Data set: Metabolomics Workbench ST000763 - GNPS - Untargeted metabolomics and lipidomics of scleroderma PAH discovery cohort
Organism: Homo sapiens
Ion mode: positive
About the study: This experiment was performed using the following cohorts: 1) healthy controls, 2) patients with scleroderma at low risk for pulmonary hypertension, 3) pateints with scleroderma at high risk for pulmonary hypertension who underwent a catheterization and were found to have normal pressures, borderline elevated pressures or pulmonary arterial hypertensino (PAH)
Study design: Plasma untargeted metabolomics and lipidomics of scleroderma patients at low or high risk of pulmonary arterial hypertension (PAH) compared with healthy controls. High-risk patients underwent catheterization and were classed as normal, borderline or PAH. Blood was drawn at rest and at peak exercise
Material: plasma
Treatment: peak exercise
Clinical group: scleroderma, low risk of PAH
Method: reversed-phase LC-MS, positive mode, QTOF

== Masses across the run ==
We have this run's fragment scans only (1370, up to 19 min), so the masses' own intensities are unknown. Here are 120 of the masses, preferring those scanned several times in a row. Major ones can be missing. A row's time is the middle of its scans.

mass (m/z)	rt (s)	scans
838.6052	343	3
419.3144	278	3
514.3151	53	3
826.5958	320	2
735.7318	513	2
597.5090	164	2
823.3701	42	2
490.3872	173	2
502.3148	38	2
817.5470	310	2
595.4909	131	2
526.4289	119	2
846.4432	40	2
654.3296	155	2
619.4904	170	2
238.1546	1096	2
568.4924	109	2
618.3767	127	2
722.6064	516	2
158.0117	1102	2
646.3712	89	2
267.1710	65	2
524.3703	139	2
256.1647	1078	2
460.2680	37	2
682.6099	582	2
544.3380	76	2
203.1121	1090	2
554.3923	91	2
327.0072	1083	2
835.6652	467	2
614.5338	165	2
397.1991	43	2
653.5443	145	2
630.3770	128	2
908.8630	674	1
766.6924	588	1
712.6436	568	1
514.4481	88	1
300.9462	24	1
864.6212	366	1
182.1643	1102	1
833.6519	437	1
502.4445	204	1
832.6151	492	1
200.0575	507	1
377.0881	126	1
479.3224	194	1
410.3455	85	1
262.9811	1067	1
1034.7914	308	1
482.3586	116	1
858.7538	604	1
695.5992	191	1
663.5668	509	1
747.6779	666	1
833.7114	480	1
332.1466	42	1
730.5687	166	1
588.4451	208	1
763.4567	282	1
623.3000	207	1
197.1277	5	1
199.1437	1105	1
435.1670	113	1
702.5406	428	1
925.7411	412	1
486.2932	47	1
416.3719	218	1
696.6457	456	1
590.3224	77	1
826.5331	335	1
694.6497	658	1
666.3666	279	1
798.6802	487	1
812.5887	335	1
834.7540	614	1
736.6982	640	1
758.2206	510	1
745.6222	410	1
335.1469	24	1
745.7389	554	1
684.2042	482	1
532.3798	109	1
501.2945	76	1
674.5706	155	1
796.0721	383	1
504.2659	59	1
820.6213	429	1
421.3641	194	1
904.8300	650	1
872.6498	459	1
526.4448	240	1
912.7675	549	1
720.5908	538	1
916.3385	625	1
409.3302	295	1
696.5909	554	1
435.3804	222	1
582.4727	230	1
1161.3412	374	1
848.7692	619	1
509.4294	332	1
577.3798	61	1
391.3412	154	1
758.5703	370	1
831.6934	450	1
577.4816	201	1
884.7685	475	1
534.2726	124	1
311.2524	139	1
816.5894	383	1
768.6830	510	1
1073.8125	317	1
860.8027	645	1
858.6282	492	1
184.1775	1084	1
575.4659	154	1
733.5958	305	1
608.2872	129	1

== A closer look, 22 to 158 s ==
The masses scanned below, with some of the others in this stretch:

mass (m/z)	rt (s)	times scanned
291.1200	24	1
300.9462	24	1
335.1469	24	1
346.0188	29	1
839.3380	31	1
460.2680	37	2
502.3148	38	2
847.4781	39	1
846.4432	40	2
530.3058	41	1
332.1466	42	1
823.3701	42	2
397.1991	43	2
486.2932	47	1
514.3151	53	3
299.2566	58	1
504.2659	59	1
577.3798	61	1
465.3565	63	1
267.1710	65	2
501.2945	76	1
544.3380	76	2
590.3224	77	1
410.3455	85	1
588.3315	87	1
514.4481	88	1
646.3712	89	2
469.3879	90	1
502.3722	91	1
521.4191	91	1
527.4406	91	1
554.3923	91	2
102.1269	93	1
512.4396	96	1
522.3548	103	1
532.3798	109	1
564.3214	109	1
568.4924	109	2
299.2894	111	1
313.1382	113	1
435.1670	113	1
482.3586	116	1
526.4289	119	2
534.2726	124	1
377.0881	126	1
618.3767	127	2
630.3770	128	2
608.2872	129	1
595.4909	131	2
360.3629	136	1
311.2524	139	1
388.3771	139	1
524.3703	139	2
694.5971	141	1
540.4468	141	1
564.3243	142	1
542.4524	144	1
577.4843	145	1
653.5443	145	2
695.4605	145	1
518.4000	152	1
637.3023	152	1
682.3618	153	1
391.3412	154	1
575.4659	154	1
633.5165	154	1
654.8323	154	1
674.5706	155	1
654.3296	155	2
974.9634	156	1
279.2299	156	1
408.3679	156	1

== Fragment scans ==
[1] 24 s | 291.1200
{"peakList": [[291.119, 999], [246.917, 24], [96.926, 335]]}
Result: Ion formula probably C14H20NaO5+. This ion alone may not settle the call.

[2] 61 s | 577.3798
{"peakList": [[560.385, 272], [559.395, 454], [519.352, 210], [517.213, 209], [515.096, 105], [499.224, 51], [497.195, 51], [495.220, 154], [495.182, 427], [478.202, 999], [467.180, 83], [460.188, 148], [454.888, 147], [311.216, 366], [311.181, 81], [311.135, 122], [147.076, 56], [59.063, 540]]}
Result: By mass alone: 147.076 C5H11N2O3+. No formula scored well. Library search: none.

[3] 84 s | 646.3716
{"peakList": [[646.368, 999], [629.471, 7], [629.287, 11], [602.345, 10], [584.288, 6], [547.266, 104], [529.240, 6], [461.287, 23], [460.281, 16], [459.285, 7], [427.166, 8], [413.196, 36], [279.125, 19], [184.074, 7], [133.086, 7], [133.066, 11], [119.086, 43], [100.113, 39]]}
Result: By mass alone: 119.086 C9H11+, 100.113 C6H14N+. No formula scored well. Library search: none.

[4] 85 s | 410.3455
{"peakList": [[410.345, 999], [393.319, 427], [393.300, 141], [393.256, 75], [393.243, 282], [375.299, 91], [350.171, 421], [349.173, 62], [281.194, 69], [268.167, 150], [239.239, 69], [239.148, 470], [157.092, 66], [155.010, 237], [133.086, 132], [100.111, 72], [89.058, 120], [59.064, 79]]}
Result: Composition C21H48NO6+; not identified further. This scan alone may not settle the call.

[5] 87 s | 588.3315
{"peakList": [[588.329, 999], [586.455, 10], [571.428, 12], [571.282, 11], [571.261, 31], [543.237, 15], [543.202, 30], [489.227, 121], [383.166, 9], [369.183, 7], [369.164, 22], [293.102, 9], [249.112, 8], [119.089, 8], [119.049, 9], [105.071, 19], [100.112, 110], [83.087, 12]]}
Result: By mass alone: 105.071 C8H9+, 100.112 C6H14N+. No formula scored well. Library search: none.

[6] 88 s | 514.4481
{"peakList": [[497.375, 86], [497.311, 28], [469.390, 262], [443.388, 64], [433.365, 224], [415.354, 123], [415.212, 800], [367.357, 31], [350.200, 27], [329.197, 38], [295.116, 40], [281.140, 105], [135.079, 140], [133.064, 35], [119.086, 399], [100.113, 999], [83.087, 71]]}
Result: Mass differences fit C2H7N to 469.390. By mass alone: 119.086 C9H11+, 100.113 C6H14N+. No formula scored well. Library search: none.

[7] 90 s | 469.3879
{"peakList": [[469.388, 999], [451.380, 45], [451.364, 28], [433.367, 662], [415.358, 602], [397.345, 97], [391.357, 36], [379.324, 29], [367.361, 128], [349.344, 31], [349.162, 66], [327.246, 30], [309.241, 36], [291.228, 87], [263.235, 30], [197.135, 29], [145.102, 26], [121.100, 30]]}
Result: Ion C28H53O5+, likely [M+H]+ of C28H52O5; structure open. Confidence 0.85.
Peak formulas, by exact mass: 469.388 = C28H53O5+ precursor; 451.380 = C28H51O4+ (loss of H2O); 433.367 = C28H49O3+ (loss of 2 H2O); 415.358 = C28H47O2+ (loss of 3 H2O); 397.345 = C28H45O+; 391.357 = C26H47O2+ (loss of C2H6O3); 309.241 = C19H33O3+

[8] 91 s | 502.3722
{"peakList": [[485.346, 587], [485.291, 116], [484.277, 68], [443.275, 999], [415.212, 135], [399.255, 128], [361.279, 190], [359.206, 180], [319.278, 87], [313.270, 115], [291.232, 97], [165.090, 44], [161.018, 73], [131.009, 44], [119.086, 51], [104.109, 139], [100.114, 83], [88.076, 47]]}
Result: Composition C27H52NO7+; not identified further. This scan alone may not settle the call.

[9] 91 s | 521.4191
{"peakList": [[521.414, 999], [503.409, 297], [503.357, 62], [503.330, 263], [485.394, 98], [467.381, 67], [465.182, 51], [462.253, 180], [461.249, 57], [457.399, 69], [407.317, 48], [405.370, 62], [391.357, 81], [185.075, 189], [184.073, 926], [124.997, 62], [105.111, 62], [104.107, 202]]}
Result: Mass differences fit H2O to 503.409. By mass alone: 104.107 C5H14NO+. Often a marker: 104.107 (choline); isomers are possible. No formula scored well. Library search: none.

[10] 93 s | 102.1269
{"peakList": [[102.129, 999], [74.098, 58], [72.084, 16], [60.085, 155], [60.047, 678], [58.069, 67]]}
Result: Ion formula probably C6H16N+.

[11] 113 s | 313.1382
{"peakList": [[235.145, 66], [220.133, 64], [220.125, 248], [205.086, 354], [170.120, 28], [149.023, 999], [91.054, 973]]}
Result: By mass alone: 91.054 C7H7+. Often a marker: 91.054 (benzyl or tropylium); isomers are possible. Ranked ion formulas (unconfirmed): C14H21N2O6+, score 0.35. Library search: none.

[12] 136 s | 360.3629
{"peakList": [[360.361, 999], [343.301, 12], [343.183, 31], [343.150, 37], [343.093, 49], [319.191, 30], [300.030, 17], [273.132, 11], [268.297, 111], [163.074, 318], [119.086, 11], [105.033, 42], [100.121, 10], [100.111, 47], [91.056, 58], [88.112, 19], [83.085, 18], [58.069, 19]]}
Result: Composition C25H46N+; not identified further.

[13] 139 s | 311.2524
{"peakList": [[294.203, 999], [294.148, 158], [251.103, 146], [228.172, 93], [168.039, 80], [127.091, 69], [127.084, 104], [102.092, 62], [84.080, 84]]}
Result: By mass alone: 102.092 C5H12NO+, 84.080 C5H10N+. No formula scored well. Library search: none.

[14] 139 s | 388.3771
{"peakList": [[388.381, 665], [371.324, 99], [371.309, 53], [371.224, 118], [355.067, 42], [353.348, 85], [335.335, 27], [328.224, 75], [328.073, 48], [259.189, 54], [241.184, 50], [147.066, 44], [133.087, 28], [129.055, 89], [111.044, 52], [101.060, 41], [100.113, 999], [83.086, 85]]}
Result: Ion formula probably C23H50NO3+. Confidence 0.64.
Peak formulas, by exact mass: 388.381 = C23H50NO3+ precursor; 101.060 = C5H9O2+; 100.113 = C6H14N+; 83.086 = C6H11+

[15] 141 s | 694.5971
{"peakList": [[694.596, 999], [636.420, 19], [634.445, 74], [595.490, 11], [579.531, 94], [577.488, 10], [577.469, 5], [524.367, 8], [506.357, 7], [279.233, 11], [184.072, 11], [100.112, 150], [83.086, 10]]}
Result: By mass alone: 100.112 C6H14N+, 83.086 C6H11+. No formula scored well. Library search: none.

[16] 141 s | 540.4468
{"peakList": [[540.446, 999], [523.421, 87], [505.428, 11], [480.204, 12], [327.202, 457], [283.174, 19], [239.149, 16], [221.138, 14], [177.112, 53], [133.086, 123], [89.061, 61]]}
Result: Ion C28H62NO8+, likely [M+NH4]+ of C28H58O8; structure open. Confidence 0.87.
Ranked candidates for C28H58O8 [M+NH4]+: CCCCCCCCCCCCCCOCCOCCOCCOCCOCCOCCOCCO (0.26); CCCCCCCCCCCCC(C)OCCOCCOCCOCCOCCOCCOCCO (in silico) (0.06); not listed (0.68)
Peak formulas, by exact mass: 540.446 = C28H62NO8+ precursor; 523.421 = C28H59O8+ (loss of NH3); 327.202 = C14H31O8+; 283.174 = C12H27O7+

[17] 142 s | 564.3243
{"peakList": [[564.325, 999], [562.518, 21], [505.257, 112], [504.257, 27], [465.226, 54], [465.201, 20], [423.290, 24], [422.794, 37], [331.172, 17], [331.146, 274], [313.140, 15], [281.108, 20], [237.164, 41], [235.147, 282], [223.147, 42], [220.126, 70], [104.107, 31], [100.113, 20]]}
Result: By mass alone: 104.107 C5H14NO+, 100.113 C6H14N+. No formula scored well. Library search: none.

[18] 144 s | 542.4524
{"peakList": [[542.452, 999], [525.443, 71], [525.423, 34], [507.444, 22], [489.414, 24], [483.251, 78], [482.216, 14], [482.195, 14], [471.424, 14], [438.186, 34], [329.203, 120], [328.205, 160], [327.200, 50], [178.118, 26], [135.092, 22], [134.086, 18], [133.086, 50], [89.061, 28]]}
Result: Ion formula probably C28H62NO8+. The selected precursor is its M+2 isotope peak.

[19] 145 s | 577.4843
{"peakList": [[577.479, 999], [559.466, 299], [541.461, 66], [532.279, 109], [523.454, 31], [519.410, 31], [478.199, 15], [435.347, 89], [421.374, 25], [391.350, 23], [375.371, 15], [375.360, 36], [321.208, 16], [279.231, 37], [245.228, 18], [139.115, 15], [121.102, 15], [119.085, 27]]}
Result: Ion formula probably C36H65O5+. This scan alone may not settle the call.

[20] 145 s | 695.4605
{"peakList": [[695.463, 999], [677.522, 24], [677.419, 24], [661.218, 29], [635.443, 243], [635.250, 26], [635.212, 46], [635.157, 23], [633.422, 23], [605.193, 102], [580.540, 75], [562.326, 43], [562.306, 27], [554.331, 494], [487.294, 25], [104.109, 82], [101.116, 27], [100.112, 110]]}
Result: Mass differences fit C2H4O2 to 635.443. By mass alone: 100.112 C6H14N+. No formula scored well. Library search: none.

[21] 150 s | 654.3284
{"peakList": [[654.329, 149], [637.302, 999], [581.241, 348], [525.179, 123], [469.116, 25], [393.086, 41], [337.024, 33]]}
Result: [M+NH4]+ of C33H50O8P2; best candidate, uncertain: CC(C)(C)c1ccc(OP2(=O)OCC3(CO2)COP(=O)(Oc2ccc(C(C)(C)C)cc2C(C)(C)C)OC3)c(C(C)(C)C)c1. Confidence 0.63.
Ranked candidates for C33H50O8P2 [M+NH4]+: CC(C)(C)c1ccc(OP2(=O)OCC3(CO2)COP(=O)(Oc2ccc(C(C)(C)C)cc2C(C)(C)C)OC3)c(C(C)(C)C)c1 (0.63); not listed (0.37)
Peak formulas, by exact mass: 654.329 = C33H54NO8P2+ precursor; 637.302 = C33H51O8P2+ (loss of NH3); 581.241 = C29H43O8P2+ (loss of C4H11N); 525.179 = C25H35O8P2+; 393.086 = C15H23O8P2+

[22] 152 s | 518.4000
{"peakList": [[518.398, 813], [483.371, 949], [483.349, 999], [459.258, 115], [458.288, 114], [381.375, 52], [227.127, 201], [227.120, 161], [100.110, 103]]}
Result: Ion formula probably C26H57NNaO7+. This ion alone may not settle the call.

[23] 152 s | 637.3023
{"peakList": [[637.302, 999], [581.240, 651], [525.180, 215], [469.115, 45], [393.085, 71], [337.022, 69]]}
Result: Comes out with scan 21, and together they fit one molecule, C33H50O8P2, as [M+NH4]+ there and [M+H]+ here. So this ion is probably C33H51O8P2+.
Peak formulas, by exact mass: 637.302 = C33H51O8P2+ precursor; 581.240 = C29H43O8P2+ (loss of C4H8); 525.180 = C25H35O8P2+; 469.115 = C21H27O8P2+; 393.085 = C15H23O8P2+

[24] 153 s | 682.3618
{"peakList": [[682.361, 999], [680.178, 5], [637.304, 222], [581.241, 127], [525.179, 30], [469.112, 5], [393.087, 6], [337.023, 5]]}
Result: Mass differences fit C2H7N to 637.304. Ranked ion formulas (unconfirmed): C31H56NO15+, score 0.36. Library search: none.

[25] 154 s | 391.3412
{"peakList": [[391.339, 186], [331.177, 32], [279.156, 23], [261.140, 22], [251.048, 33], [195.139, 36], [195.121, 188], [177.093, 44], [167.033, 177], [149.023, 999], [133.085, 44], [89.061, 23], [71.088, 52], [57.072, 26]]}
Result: Composition C22H47O5+; not identified further. This scan alone may not settle the call.

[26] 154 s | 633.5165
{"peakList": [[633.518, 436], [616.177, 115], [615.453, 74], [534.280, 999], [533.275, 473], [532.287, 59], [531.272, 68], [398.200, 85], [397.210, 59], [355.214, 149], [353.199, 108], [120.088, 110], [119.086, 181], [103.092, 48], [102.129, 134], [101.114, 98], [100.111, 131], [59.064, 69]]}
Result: By mass alone: 119.086 C9H11+, 100.111 C6H14N+. No formula scored well. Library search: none.

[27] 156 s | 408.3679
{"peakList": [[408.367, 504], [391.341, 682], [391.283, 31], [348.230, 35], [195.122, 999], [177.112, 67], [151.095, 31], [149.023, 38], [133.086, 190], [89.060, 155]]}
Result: Tentatively 2-[2-[2-(2-tetradecoxyethoxy)ethoxy]ethoxy]ethanol, CCCCCCCCCCCCCCOCCOCCOCCOCCO or a related isomer (C22H46O5, [M+NH4]+). Confidence 0.51. Likely class: Organooxygen compounds.
Peak formulas, by exact mass: 408.367 = C22H50NO5+ precursor; 391.341 = C22H47O5+ (loss of NH3); 195.122 = C8H19O5+

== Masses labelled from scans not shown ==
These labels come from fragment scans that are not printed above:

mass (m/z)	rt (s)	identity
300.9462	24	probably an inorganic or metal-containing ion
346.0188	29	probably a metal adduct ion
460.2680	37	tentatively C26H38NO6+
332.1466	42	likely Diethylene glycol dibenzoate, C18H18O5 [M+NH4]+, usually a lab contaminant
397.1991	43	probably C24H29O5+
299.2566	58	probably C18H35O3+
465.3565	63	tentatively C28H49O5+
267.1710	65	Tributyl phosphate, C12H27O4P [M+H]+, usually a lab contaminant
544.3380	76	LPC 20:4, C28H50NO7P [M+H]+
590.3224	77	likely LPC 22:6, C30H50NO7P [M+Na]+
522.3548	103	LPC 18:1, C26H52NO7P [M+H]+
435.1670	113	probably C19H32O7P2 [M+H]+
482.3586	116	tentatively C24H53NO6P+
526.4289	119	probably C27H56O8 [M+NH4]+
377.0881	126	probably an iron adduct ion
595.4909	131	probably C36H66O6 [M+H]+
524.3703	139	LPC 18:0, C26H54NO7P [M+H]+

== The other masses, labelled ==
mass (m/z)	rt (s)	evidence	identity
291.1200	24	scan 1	tentatively C14H20NaO5+
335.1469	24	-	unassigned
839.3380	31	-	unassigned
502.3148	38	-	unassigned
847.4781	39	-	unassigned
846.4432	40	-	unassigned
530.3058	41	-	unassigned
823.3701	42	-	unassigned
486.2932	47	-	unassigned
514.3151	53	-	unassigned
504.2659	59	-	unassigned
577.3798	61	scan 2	unassigned
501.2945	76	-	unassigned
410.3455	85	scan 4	probably C21H48NO6+
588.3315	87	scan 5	unassigned
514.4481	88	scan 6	unassigned
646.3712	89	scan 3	unassigned
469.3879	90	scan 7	probably C28H52O5 [M+H]+
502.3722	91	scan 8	probably C27H52NO7+
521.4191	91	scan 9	unassigned
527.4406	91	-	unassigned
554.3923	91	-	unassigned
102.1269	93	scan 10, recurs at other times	tentatively C6H16N+ (perhaps background, or a peak's tail)
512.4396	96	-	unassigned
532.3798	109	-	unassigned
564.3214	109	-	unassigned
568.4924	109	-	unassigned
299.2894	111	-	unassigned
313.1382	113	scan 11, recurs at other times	unassigned (perhaps background, or a peak's tail)
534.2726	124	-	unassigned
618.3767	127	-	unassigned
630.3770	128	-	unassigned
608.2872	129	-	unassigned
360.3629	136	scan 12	probably C25H46N+
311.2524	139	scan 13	unassigned
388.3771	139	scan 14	tentatively C23H50NO3+, in a PEG-type series, so probably a contaminant
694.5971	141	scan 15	unassigned
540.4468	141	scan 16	probably C28H58O8 [M+NH4]+, in a PEG-type series, so probably a contaminant
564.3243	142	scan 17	unassigned
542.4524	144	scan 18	perhaps an isotope peak of C28H62NO8+
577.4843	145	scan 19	tentatively C36H65O5+
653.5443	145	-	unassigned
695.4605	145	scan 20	unassigned
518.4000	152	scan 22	tentatively C26H57NNaO7+
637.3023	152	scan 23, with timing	probably [M+H]+ of the molecule that gives 654.3296 (C33H50O8P2), usually a lab contaminant
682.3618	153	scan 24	unassigned
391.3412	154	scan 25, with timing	probably [M+H]+ of the molecule that gives 408.3679 (C22H46O5), usually a lab contaminant
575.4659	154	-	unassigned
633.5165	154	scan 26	unassigned
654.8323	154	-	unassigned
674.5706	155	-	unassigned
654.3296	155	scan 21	tentatively CC(C)(C)c1ccc(OP2(=O)OCC3(CO2)COP(=O)(Oc2ccc(C(C)(C)C)cc2C(C)(C)C)OC3)c(C(C)(C)C)c1, C33H50O8P2 [M+NH4]+, usually a lab contaminant
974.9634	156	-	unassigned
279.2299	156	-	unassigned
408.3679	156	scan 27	tentatively 2-[2-[2-(2-tetradecoxyethoxy)ethoxy]ethoxy]ethanol or an isomer, C22H46O5 [M+NH4]+, usually a lab contaminant

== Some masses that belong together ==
- At 155 s, 2 masses probably come from one molecule, tentatively CC(C)(C)c1ccc(OP2(=O)OCC3(CO2)COP(=O)(Oc2ccc(C(C)(C)C)cc2C(C)(C)C)OC3)c(C(C)(C)C)c1 (C33H50O8P2), usually a lab contaminant: 654.3296 [M+NH4]+ and 637.3023 [M+H]+.
- At 156 s, 2 masses probably come from one molecule, tentatively 2-[2-[2-(2-tetradecoxyethoxy)ethoxy]ethoxy]ethanol or an isomer (C22H46O5), usually a lab contaminant: 408.3679 [M+NH4]+ and 391.3412 [M+H]+.